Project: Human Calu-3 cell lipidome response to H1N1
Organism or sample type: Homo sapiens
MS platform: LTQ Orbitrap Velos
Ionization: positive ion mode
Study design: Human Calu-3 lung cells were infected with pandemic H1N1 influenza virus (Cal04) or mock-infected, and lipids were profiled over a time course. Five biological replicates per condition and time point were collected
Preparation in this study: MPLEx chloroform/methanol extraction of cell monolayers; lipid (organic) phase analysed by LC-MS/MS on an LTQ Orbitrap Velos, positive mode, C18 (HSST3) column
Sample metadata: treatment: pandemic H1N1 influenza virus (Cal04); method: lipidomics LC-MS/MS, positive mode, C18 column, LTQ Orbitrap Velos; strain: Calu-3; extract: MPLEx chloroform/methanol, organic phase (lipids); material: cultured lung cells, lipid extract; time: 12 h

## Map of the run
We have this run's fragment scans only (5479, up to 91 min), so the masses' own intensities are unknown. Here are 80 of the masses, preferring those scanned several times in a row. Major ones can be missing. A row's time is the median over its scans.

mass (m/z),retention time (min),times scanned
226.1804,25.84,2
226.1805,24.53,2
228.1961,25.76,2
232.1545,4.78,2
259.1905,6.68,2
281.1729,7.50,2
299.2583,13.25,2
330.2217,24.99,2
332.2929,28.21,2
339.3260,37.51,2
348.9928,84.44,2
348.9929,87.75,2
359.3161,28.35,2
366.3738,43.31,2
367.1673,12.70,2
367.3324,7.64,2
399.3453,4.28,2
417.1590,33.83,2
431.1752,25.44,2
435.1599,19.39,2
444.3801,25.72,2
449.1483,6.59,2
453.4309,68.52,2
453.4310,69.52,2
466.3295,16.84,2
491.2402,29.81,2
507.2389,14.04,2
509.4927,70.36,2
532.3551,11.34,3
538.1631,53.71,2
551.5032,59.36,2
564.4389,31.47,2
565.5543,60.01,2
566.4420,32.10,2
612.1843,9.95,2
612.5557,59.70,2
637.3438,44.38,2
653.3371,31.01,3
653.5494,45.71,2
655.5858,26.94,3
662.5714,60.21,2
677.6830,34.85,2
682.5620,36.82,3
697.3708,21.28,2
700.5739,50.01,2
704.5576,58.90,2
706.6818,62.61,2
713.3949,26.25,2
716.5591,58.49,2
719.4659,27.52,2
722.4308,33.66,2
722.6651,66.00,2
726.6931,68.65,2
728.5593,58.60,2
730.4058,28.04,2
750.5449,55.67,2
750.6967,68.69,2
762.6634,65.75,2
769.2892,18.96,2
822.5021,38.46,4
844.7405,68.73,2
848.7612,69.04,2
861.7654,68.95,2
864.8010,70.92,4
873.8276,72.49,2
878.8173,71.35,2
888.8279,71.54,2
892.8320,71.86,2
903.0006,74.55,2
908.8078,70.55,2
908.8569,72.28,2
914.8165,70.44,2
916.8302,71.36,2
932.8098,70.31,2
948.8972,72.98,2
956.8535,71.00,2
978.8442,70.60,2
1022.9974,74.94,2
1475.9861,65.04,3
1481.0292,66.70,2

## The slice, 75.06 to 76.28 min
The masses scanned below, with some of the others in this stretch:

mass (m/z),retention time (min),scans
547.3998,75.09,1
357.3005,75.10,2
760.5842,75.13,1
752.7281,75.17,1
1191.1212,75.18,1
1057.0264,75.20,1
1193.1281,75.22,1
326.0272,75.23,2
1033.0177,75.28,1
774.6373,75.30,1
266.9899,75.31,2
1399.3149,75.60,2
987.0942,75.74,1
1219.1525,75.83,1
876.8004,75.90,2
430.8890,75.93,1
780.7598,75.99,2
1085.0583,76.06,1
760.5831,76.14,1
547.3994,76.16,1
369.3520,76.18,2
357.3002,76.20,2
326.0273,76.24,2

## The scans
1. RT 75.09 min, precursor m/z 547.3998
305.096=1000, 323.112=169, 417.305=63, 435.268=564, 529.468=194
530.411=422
Tentative composition C33H55O6+. This scan alone may not settle the call. Some main peaks are unassigned, so the spectrum may be mixed.

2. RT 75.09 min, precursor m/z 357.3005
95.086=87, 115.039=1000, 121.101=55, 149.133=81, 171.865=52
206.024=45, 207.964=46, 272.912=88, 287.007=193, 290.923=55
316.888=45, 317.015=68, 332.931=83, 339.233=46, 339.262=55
C21H41O4+; most likely C21H40O4 as [M+H]+. No structure assigned. Estimated probability 0.92. Class: Fatty Acyls.
Annotated peaks:
  m/z 95.086 C7H11+
  m/z 115.039 C5H7O3+
  m/z 121.101 C9H13+
  m/z 149.133 C11H17+

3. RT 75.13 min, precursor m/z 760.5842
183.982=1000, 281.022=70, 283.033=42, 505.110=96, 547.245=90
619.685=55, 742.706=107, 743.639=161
Tentative composition C42H83NO8P+. This scan alone may not settle the call. Some main peaks are unassigned, so the spectrum may be mixed.

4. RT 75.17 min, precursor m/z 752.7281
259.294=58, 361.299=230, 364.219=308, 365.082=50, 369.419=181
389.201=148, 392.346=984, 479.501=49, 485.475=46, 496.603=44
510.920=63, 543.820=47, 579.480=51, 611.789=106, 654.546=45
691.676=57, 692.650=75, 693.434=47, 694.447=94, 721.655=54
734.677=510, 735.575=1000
Tentative composition C51H94NO2+.

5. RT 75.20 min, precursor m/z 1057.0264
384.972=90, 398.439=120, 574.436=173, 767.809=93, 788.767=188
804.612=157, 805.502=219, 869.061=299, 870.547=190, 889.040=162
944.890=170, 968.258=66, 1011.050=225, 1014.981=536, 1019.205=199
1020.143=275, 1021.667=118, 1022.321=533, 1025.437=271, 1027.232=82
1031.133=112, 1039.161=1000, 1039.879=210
Tentative composition C69H134NO5+. This scan alone may not settle the call.

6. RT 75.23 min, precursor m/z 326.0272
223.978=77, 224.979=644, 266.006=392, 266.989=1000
Reads as inorganic or metal-containing ion. This scan alone may not settle the call. Estimated probability 0.78.

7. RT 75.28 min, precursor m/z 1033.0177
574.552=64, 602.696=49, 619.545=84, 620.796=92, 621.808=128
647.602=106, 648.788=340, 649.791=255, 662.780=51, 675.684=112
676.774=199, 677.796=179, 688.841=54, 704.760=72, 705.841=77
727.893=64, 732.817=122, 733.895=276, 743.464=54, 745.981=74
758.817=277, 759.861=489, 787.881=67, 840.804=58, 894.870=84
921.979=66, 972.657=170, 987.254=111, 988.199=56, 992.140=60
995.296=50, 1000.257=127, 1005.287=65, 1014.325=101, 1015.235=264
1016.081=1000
Tentative composition C67H132NO5+. What was isolated is the M+2 isotope of that ion.

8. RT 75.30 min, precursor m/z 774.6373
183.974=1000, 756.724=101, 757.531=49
Tentative composition C44H89NO7P+. This scan alone may not settle the call. Some main peaks are unassigned, so the spectrum may be mixed.

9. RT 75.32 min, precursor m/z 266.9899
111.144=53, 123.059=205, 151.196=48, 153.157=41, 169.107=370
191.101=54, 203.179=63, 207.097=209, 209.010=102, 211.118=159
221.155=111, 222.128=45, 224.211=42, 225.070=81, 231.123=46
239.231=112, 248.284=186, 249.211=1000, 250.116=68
Reads as inorganic or metal-containing ion. This scan alone may not settle the call. Estimated probability 0.78.

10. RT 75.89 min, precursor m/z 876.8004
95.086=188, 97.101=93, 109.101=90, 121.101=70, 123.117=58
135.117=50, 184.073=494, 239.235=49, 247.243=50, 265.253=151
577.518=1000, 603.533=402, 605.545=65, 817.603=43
[M+NH4]+ of TG 52:2, C55H102O6 (rule-based lipid annotation). Only the total of carbons and double bonds is known.
Annotated peaks:
  m/z 95.086 C7H11+
  m/z 97.101 C7H13+
  m/z 109.101 C8H13+
  m/z 121.101 C9H13+
  m/z 123.117 C9H15+
  m/z 135.117 C10H15+
  m/z 247.243 C18H31+
  m/z 265.253 C18H33O+
  m/z 577.518 C37H69O4+
  m/z 603.533 C39H71O4+

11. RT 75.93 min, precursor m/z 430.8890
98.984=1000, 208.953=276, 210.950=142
Reads as inorganic or metal-containing ion. Estimated probability 0.80.

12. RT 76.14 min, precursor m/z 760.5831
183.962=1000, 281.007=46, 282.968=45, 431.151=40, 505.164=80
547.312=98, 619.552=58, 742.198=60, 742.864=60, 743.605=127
Tentative composition C42H83NO8P+. This scan alone may not settle the call.

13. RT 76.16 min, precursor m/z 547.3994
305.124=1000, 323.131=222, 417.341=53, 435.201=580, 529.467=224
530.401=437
Ion formula C33H55O6+; adduct and structure open. This scan alone may not settle the call. Some main peaks are unassigned, so the spectrum may be mixed.

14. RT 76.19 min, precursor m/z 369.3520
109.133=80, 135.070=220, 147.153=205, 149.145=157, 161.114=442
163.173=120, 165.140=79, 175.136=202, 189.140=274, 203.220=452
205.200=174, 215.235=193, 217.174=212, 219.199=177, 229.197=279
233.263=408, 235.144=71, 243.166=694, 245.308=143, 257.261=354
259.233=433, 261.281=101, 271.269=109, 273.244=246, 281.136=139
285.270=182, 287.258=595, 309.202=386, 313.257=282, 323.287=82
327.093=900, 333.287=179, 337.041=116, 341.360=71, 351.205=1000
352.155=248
Ion formula C27H45+; adduct and structure open. This scan alone may not settle the call. Some main peaks are unassigned, so the spectrum may be mixed.

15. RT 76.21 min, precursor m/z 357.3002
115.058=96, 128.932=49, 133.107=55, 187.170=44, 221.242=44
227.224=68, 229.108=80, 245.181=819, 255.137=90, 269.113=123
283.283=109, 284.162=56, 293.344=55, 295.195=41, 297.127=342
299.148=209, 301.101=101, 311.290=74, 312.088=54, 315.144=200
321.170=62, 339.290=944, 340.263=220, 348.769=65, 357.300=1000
Ion formula C21H41O4+; adduct and structure open.

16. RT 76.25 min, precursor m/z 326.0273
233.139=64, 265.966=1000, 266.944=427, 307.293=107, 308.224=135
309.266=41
Reads as inorganic or metal-containing ion. This scan alone may not settle the call. Estimated probability 0.78.

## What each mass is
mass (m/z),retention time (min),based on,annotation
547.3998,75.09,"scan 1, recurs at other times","tentatively C33H55O6+ (the spectrum may be mixed) (perhaps background, or a peak's tail)"
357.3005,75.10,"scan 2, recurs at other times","probably C21H40O4 [M+H]+ (perhaps background, or a peak's tail)"
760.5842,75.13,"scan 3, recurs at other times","tentatively C42H83NO8P+ (the spectrum may be mixed) (perhaps background, or a peak's tail)"
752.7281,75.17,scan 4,tentatively C51H94NO2+
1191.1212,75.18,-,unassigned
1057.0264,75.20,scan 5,tentatively C69H134NO5+
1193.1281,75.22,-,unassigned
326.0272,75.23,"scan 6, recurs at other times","probably an inorganic or metal-containing ion (perhaps background, or a peak's tail)"
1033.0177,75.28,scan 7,perhaps an isotope peak of C67H132NO5+
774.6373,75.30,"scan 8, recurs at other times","tentatively C44H89NO7P+ (the spectrum may be mixed) (perhaps background, or a peak's tail)"
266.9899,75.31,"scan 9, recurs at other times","probably an inorganic or metal-containing ion (perhaps background, or a peak's tail)"
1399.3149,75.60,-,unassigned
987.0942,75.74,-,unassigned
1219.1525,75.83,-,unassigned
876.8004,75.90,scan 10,"TG 52:2, C55H102O6 [M+NH4]+"
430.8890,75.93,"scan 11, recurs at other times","probably an inorganic or metal-containing ion (perhaps background, or a peak's tail)"
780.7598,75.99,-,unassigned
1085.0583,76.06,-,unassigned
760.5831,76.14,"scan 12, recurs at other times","tentatively C42H83NO8P+ (perhaps background, or a peak's tail)"
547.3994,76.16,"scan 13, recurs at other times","probably C33H55O6+ (the spectrum may be mixed) (perhaps background, or a peak's tail)"
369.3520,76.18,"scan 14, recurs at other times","probably C27H45+ (the spectrum may be mixed) (perhaps background, or a peak's tail)"
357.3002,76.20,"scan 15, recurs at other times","probably C21H41O4+ (perhaps background, or a peak's tail)"
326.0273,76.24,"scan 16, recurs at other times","probably an inorganic or metal-containing ion (perhaps background, or a peak's tail)"